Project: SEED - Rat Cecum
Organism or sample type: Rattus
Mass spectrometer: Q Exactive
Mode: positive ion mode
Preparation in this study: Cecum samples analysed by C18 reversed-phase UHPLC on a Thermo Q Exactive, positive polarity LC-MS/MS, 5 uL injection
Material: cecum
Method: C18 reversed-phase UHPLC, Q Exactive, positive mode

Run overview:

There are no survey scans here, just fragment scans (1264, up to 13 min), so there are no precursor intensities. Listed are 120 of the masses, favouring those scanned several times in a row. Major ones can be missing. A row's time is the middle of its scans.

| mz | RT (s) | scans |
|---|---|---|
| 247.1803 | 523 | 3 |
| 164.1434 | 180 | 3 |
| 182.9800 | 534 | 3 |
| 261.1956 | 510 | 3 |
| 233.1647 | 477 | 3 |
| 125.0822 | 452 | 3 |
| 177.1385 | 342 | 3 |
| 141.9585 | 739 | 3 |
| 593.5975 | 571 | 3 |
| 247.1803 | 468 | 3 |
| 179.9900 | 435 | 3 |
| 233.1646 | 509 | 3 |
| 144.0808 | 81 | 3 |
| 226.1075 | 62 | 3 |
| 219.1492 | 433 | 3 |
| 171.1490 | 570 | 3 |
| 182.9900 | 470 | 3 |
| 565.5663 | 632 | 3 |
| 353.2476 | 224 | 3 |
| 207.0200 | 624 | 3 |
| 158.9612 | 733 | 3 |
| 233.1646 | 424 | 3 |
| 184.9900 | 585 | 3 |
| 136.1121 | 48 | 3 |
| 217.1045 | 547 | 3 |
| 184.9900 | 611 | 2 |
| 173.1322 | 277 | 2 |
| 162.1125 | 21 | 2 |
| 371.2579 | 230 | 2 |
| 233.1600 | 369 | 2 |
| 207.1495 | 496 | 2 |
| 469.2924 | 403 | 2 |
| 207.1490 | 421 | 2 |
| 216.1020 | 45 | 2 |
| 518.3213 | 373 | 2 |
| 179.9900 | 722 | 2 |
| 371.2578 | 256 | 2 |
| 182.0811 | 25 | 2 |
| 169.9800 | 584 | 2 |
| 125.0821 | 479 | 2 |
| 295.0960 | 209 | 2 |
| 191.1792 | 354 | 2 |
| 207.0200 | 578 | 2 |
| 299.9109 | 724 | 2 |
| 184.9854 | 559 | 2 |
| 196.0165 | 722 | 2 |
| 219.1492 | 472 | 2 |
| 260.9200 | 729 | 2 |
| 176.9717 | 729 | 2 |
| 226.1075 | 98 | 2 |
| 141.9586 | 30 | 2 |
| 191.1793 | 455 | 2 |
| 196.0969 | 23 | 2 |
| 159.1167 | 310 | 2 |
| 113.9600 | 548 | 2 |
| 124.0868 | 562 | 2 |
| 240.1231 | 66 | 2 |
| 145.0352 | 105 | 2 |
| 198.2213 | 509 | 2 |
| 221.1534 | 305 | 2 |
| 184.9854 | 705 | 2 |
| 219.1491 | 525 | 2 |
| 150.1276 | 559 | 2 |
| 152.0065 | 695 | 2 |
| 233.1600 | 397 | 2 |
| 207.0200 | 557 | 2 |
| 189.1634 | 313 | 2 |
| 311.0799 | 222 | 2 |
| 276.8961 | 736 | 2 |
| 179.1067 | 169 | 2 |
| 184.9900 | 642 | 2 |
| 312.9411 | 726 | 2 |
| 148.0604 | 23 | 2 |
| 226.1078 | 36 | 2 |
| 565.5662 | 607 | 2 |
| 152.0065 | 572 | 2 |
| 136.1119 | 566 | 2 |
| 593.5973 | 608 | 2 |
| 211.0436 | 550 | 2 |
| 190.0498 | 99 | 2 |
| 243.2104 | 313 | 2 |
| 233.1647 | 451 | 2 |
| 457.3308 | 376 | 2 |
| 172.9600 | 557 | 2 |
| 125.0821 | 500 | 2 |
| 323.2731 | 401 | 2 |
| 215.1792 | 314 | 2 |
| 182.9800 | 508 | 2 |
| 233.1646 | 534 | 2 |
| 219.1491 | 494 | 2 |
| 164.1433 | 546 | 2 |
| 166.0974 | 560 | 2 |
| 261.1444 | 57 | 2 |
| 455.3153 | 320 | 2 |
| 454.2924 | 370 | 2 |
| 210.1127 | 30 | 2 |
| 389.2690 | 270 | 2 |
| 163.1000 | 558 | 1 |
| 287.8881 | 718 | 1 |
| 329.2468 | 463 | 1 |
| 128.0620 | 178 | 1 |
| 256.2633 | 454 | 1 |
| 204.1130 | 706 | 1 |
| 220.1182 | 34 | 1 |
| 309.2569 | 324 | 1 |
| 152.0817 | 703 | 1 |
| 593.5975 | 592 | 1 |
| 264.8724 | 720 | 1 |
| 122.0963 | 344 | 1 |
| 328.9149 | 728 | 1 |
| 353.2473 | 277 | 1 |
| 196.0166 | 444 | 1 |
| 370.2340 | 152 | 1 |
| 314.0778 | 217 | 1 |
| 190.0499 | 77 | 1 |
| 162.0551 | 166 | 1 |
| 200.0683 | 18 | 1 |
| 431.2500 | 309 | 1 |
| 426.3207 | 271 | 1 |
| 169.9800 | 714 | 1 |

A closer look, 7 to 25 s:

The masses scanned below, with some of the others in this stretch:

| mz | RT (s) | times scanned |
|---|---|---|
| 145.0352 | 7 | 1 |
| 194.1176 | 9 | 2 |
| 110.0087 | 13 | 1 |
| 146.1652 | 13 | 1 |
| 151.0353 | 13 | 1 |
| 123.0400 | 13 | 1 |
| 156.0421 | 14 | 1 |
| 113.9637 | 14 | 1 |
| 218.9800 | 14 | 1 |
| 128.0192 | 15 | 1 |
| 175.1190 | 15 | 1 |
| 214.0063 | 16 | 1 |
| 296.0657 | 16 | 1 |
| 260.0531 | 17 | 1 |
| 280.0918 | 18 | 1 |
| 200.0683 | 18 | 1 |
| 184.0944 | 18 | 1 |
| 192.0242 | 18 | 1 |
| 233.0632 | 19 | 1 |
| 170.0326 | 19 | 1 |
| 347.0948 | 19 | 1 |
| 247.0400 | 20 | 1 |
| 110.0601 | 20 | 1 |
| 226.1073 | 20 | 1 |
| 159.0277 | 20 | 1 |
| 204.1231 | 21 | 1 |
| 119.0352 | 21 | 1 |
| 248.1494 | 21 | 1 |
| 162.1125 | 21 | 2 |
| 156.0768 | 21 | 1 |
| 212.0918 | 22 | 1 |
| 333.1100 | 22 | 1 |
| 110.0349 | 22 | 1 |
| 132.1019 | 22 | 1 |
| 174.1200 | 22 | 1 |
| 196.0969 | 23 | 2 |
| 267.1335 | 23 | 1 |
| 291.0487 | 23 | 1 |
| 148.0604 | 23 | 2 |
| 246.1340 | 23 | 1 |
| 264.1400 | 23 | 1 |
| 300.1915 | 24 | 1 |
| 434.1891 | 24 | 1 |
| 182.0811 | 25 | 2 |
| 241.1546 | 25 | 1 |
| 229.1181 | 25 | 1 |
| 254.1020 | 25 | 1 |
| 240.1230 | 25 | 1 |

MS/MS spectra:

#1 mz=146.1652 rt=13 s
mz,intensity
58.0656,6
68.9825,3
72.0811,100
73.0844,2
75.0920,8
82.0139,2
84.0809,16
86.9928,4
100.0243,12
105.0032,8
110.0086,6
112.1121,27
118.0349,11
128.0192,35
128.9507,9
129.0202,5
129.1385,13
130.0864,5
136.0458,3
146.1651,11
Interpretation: Best structure, with high confidence: spermidine, NCCCCNCCCN (C7H19N3, [M+H]+). (p = 0.93). Likely class: Organonitrogen compounds.
Structure candidates for C7H19N3 [M+H]+, most likely first:
- spermidine, NCCCCNCCCN: 0.93
- not listed: 0.07
Assigned peaks:
- 146.1651: C7H20N3+ (precursor)
- 129.1385: C7H17N2+
- 75.0920: C3H11N2+
- 72.0811: C4H10N+
- 58.0656: C3H8N+

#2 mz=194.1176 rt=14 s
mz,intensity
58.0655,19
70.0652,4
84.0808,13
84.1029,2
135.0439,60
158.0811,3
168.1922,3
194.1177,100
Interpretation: Likely formula C11H15NO2 ([M+H]+, ion C11H16NO2+). (p = 0.93).
Structure candidates for C11H15NO2 [M+H]+, most likely first:
- 1,3-Benzodioxolylbutanamine, CCC(N)Cc1ccc2c(c1)OCO2: 0.08
- 3-[[ethyl(methyl)amino]methyl]benzoic acid, CCN(C)Cc1cccc(C(=O)O)c1: 0.03
- CNC(C)Cc1cccc(C(=O)O)c1 (in silico): 0.03
- not listed: 0.86
Assigned peaks:
- 194.1177: C11H16NO2+ (precursor)
- 135.0439: C8H7O2+
- 84.0808: C5H10N+
- 70.0652: C4H8N+
- 58.0655: C3H8N+

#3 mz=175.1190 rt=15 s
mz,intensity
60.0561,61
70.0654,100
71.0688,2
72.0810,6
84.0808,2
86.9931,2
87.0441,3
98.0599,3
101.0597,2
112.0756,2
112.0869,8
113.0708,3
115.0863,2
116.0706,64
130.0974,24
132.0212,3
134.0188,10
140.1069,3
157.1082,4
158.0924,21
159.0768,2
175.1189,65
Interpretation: Neutral formula C6H14N4O2 ([M+H]+); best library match Arginine, SMILES C(=O)(O)C(N)CCCNC(=N)N.
Assigned peaks:
- 175.1189: C6H15N4O2+ (precursor)
- 158.0924: C6H12N3O2+
- 157.1082: C6H13N4O+
- 130.0974: C5H12N3O+
- 116.0706: C5H10NO2+
- 115.0863: C5H11N2O+
- 113.0708: C5H9N2O+
- 112.0869: C5H10N3+
- 98.0599: C5H8NO+
- 72.0810: C4H10N+
- 70.0654: C4H8N+

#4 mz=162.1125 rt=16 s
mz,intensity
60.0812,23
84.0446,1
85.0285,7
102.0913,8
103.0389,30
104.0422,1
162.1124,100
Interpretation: Ion formula C7H16NO3+; adduct and structure open. (p = 1.00).
Assigned peaks:
- 162.1124: C7H16NO3+ (precursor)
- 103.0389: C4H7O3+
- 102.0913: C5H12NO+
- 85.0285: C4H5O2+
- 60.0812: C3H10N+

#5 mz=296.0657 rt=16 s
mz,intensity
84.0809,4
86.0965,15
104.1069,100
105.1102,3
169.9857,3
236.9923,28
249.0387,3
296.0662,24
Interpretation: Best structure, with high confidence: Glycero-3-phosphocholine, C[N+](C)(C)CCOP(=O)([O-])OCC(O)CO (C8H20NO6P, [M+K]+). (p = 0.95). Likely class: Glycerophospholipids.
Structure candidates for C8H20NO6P [M+K]+, most likely first:
- Glycero-3-phosphocholine, C[N+](C)(C)CCOP(=O)([O-])OCC(O)CO: 0.95
- not listed: 0.05
Assigned peaks:
- 296.0662: C8H20KNO6P+ (precursor)
- 236.9923: C5H11KO6P+
- 104.1069: C5H14NO+ choline
- 86.0965: C5H12N+
- 84.0809: C5H10N+

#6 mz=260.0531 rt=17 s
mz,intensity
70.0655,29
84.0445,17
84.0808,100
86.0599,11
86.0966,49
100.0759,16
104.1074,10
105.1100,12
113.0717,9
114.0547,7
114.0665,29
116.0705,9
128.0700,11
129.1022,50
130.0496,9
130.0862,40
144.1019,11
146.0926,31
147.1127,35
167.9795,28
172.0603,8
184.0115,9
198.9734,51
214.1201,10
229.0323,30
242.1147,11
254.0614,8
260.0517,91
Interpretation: Ion formula probably C6H15NO8P+. The call may need more than this one scan. (p = 0.66).
Structure candidates for C6H14NO8P [M+H]+, most likely first:
- glycero-3-phosphoserine, NC(COP(=O)(O)OCC(O)CO)C(=O)O: 0.46
- not listed: 0.54
Assigned peaks:
- 260.0517: C6H15NO8P+ (precursor)
- 130.0862: C6H12NO2+
- 130.0496: C5H8NO3+
- 128.0700: C6H10NO2+
- 114.0547: C5H8NO2+
- 104.1074: C5H14NO+
- 100.0759: C5H10NO+
- 86.0966: C5H12N+
- 86.0599: C4H8NO+
- 84.0808: C5H10N+
- 84.0445: C4H6NO+
- 70.0655: C4H8N+

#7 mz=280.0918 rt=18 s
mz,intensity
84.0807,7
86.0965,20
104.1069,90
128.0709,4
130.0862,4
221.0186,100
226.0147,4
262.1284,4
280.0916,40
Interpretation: Comes out with scan 5, and together they fit one molecule, C8H20NO6P, as [M+K]+ there and [M+Na]+ here. Level 2: Glycero-3-phosphocholine | C8H20NO6P | [M+Na]+ | C[N+](C)(C)CCOP(=O)([O-])OCC(O)CO. Class: Lipids and lipid-like molecules / Glycerophospholipids.
Assigned peaks:
- 280.0916: C8H20NNaO6P+ (precursor)
- 221.0186: C5H11NaO6P+
- 104.1069: C5H14NO+ choline
- 86.0965: C5H12N+

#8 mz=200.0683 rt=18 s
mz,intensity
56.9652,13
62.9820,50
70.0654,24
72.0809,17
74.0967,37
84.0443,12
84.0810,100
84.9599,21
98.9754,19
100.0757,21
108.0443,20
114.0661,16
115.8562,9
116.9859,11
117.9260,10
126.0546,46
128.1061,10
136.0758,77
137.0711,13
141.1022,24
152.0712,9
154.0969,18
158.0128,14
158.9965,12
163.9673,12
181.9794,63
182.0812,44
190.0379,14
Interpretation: Ion formula probably C7H15KNO3+. Another ion of the same compound would help confirm this.

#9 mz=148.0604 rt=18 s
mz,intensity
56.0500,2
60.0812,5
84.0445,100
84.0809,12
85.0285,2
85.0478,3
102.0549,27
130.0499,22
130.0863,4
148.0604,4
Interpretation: C5H9NO4, seen as [M+H]+. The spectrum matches glutamic acid, NC(CCC(=O)O)C(=O)O (MSI level 2).
Assigned peaks:
- 148.0604: C5H10NO4+ (precursor)
- 130.0499: C5H8NO3+
- 102.0549: C4H8NO2+
- 85.0285: C4H5O2+
- 84.0445: C4H6NO+
- 56.0500: C3H6N+

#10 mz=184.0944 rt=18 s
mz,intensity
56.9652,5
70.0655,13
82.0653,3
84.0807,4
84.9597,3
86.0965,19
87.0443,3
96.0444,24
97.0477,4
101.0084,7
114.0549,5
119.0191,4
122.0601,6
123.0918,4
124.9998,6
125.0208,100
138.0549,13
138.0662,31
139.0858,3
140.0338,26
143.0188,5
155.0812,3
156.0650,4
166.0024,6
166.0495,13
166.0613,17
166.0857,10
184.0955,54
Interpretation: [M+Na]+ of C7H15NO3; best candidate, uncertain: Carnitine, C[N+](C)(C)CC(O)CC(=O)O. (p = 0.54).
Structure candidates for C7H16NO3 [M+Na]+, most likely first:
- Carnitine, C[N+](C)(C)CC(O)CC(=O)O: 0.54
- not listed: 0.46
Assigned peaks:
- 184.0955: C7H15NNaO3+ (precursor)
- 125.0208: C4H6NaO3+
- 114.0549: C5H8NO2+
- 96.0444: C5H6NO+
- 86.0965: C5H12N+
- 70.0655: C4H8N+

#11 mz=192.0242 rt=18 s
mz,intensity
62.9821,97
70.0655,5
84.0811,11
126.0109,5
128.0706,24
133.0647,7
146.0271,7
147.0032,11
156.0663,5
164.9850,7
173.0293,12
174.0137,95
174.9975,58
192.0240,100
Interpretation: Elutes with scan 9, and together they fit one molecule, C5H9NO4, as [M+H]+ there and [M+2Na-H]+ here. From this scan alone: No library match. No formula scored well. Neutral losses: NH3 to 174.9975, H2O to 174.0137, CH3NO to 147.0032, C5H7NO3 to 62.9821.

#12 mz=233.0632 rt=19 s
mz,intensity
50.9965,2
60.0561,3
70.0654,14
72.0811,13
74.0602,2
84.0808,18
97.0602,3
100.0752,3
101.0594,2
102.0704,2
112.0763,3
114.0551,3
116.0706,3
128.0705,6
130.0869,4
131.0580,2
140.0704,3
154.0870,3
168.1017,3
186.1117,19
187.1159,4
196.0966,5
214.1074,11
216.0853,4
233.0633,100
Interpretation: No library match. No formula scored well. By mass alone: 140.0704 C7H10NO2+, 128.0705 C6H10NO2+, 114.0551 C5H8NO2+, 112.0763 C6H10NO+, 101.0594 C5H9O2+, 74.0602 C3H8NO+, 70.0654 C4H8N+. Possible markers: 70.0654 (proline immonium).

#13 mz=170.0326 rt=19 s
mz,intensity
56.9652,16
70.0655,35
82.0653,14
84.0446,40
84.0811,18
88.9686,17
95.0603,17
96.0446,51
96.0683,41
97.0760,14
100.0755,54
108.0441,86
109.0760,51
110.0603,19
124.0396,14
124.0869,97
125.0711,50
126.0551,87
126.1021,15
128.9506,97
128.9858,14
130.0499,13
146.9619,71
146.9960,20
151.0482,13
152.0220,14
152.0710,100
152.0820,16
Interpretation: Reads as inorganic or metal-containing ion. This scan alone may not settle the call. (p = 0.78)

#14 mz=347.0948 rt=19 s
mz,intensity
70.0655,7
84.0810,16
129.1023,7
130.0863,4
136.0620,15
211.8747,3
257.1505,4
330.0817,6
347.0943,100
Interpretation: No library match. No formula scored well. By mass alone: 130.0863 C6H12NO2+, 129.1023 C6H13N2O+, 84.0810 C5H10N+, 70.0655 C4H8N+. Possible markers: 84.0810 (lysine or pipecolate immonium), 70.0655 (proline immonium).

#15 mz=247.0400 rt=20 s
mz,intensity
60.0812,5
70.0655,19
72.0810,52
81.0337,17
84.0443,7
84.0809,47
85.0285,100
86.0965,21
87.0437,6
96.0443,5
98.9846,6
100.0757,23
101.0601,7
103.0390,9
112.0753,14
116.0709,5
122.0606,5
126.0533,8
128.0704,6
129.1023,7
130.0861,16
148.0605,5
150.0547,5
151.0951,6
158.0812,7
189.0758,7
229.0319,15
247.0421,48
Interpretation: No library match. No formula scored well. By mass alone: 148.0605 C5H10NO4+, 128.0704 C6H10NO2+, 122.0606 C7H8NO+, 116.0709 C5H10NO2+, 103.0390 C4H7O3+, 101.0601 C5H9O2+, 100.0757 C5H10NO+, 96.0443 C5H6NO+, 85.0285 C4H5O2+, 84.0809 C5H10N+, 84.0443 C4H6NO+, 81.0337 C5H5O+, 72.0810 C4H10N+, 70.0655 C4H8N+. Possible markers: 85.0285 (the acylcarnitine marker), 84.0809 (lysine or pipecolate immonium), 70.0655 (proline immonium).

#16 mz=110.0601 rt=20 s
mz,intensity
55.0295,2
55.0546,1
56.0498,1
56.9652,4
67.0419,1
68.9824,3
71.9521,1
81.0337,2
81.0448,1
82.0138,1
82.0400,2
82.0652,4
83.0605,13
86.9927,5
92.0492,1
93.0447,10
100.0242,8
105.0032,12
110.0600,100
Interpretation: Ion formula probably C6H8NO+.

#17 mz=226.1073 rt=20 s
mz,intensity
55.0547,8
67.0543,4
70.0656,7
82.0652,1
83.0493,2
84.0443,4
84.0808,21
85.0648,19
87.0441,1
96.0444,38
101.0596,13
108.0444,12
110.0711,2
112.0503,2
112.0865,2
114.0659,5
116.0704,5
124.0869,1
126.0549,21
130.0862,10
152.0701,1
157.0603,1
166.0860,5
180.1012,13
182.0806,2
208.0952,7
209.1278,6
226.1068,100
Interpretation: Ion formula C11H16NO4+; adduct and structure open. (p = 0.96).
Assigned peaks:
- 226.1068: C11H16NO4+ (precursor)
- 182.0806: C9H12NO3+
- 180.1012: C10H14NO2+
- 166.0860: C9H12NO2+
- 130.0862: C6H12NO2+
- 126.0549: C6H8NO2+
- 116.0704: C5H10NO2+
- 108.0444: C6H6NO+
- 101.0596: C5H9O2+
- 96.0444: C5H6NO+
- 85.0648: C5H9O+
- 84.0808: C5H10N+
- 84.0443: C4H6NO+
- 83.0493: C5H7O+
- 70.0656: C4H8N+
- 67.0543: C5H7+
- 55.0547: C4H7+

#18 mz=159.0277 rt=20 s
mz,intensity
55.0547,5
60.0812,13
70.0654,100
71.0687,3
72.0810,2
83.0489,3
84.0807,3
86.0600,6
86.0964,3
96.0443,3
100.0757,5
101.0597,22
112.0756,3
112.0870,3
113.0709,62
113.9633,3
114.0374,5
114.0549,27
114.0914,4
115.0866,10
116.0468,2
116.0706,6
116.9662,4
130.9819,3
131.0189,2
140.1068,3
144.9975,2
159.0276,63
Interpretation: Ion formula probably C5H4N4NaO+. Possibly formed in the source. Some main peaks are unassigned, so the spectrum may be mixed.

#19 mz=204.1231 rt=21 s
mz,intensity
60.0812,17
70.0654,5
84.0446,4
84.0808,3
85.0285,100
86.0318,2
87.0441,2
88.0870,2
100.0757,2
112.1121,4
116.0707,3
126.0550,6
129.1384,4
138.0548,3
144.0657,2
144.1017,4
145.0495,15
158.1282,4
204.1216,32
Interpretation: Ion formula C9H18NO4+; adduct and structure open. (p = 1.00).
Assigned peaks:
- 204.1216: C9H18NO4+ (precursor)
- 145.0495: C6H9O4+
- 144.1017: C7H14NO2+
- 126.0550: C6H8NO2+
- 85.0285: C4H5O2+
- 84.0446: C4H6NO+
- 70.0654: C4H8N+
- 60.0812: C3H10N+

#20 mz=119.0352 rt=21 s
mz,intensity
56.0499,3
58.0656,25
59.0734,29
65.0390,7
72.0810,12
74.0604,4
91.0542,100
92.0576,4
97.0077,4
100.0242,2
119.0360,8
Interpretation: Ion formula C5H3N4+; adduct and structure open. Another ion of the same compound would help confirm this.

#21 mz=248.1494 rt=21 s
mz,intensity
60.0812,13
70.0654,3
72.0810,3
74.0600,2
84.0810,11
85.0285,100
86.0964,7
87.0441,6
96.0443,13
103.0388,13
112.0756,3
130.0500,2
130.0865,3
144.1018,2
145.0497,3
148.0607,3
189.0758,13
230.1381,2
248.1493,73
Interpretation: CAR 4:0;O, C11H21NO5, [M+H]+; acylcarnitine by its class-specific fragments.
Assigned peaks:
- 248.1493: C11H22NO5+ (precursor)
- 189.0758: C8H13O5+
- 103.0388: C4H7O3+
- 96.0443: C5H6NO+
- 87.0441: C4H7O2+
- 86.0964: C5H12N+
- 85.0285: C4H5O2+
- 84.0810: C5H10N+
- 60.0812: C3H10N+

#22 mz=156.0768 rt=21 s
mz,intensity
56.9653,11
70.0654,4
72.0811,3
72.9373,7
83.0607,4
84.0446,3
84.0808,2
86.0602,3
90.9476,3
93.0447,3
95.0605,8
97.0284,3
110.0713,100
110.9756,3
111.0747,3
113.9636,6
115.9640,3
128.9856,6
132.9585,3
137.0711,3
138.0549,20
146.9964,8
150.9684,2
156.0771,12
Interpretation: Best structure, with high confidence: histidine, NC(Cc1c[nH]cn1)C(=O)O (C6H9N3O2, [M+H]+). (p = 0.92). Likely class: Carboxylic acids and derivatives.
Structure candidates for C6H9N3O2 [M+H]+, most likely first:
- histidine, NC(Cc1c[nH]cn1)C(=O)O: 0.92
- not listed: 0.08
Assigned peaks:
- 156.0771: C6H10N3O2+ (precursor)
- 110.0713: C5H8N3+ histidine immonium
- 95.0605: C5H7N2+

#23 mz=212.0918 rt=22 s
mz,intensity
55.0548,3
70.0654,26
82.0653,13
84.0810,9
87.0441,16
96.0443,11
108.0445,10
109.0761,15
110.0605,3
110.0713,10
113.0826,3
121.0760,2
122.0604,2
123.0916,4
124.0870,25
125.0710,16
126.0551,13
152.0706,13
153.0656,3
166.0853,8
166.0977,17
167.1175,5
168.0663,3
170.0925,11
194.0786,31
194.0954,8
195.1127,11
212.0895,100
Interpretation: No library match. No formula scored well. Neutral losses: CH2O2 to 166.0853, C2H4O2 to 152.0706. By mass alone: 170.0925 C7H12N3O2+, 153.0656 C7H9N2O2+, 152.0706 C8H10NO2+, 126.0551 C6H8NO2+, 122.0604 C7H8NO+, 121.0760 C7H9N2+, 110.0713 C5H8N3+, 110.0605 C6H8NO+, 109.0761 C6H9N2+, 108.0445 C6H6NO+, 96.0443 C5H6NO+, 87.0441 C4H7O2+, 84.0810 C5H10N+, 82.0653 C5H8N+, 70.0654 C4H8N+, 55.0548 C4H7+. Possible markers: 110.0713 (histidine immonium), 84.0810 (lysine or pipecolate immonium), 70.0654 (proline immonium).

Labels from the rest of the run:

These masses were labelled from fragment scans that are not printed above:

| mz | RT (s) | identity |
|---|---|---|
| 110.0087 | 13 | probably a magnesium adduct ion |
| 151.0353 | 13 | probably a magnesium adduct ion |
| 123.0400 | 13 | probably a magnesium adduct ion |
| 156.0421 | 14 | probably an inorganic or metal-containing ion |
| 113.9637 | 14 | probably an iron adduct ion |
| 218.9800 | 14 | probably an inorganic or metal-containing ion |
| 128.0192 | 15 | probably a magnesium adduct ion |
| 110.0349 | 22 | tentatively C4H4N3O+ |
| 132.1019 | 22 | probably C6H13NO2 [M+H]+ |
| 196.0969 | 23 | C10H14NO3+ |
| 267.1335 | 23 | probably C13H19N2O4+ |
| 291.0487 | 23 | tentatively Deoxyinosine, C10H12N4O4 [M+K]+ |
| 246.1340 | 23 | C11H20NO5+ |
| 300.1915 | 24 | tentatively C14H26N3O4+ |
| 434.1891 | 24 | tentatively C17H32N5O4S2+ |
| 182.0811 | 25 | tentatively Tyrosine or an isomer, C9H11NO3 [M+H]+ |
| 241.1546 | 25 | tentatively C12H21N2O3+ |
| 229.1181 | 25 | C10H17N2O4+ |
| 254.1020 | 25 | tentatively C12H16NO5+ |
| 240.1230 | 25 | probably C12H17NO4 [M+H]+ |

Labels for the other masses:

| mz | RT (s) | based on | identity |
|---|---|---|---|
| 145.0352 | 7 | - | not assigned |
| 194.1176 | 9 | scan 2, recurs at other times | probably C11H15NO2 [M+H]+ (perhaps background, or a peak's tail) |
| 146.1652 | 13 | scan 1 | spermidine, C7H19N3 [M+H]+ |
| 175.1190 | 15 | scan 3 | putatively Arginine, C6H14N4O2 [M+H]+ |
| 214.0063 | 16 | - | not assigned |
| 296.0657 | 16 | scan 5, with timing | probably [M+K]+ of the molecule that gives 280.0918 (putatively Glycero-3-phosphocholine) |
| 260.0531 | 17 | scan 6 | tentatively C6H15NO8P+ |
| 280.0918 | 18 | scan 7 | putatively Glycero-3-phosphocholine, C8H20NO6P [M+Na]+ |
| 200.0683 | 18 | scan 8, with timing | probably [M+K]+ of the molecule that gives 184.0944 (tentatively Carnitine) |
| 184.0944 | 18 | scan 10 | tentatively Carnitine, C7H15NO3 [M+Na]+ |
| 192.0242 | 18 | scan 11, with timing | probably [M+2Na-H]+ of the molecule that gives 148.0604 (putatively glutamic acid) |
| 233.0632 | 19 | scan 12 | not assigned |
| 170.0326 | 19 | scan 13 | probably an inorganic or metal-containing ion |
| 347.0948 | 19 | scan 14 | not assigned |
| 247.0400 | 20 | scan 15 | not assigned |
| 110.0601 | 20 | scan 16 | tentatively C6H8NO+ |
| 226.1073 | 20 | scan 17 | C11H16NO4+ |
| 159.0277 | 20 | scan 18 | tentatively C5H4N4NaO+ (the spectrum may be mixed) |
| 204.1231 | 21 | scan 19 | C9H18NO4+ |
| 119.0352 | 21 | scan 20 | probably C5H3N4+ |
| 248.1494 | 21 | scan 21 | CAR 4:0;O, C11H21NO5 [M+H]+ |
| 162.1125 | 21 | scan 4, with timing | probably [M+H]+ of the molecule that gives 184.0944 (tentatively Carnitine) |
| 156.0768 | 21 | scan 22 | histidine, C6H9N3O2 [M+H]+ |
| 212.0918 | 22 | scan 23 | not assigned |
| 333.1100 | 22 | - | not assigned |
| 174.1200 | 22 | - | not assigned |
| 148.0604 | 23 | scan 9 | putatively glutamic acid, C5H9NO4 [M+H]+ |
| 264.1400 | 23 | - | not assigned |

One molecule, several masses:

- At 18 s, 2 masses probably come from one molecule, putatively Glycero-3-phosphocholine (C8H20NO6P): 280.0918 [M+Na]+ and 296.0657 [M+K]+.
- At 18 s, 3 masses probably come from one molecule, tentatively Carnitine (C7H15NO3): 184.0944 [M+Na]+, 162.1125 [M+H]+ and 200.0683 [M+K]+.
- At 23 s, 2 masses probably come from one molecule, putatively glutamic acid (C5H9NO4): 148.0604 [M+H]+ and 192.0242 [M+2Na-H]+.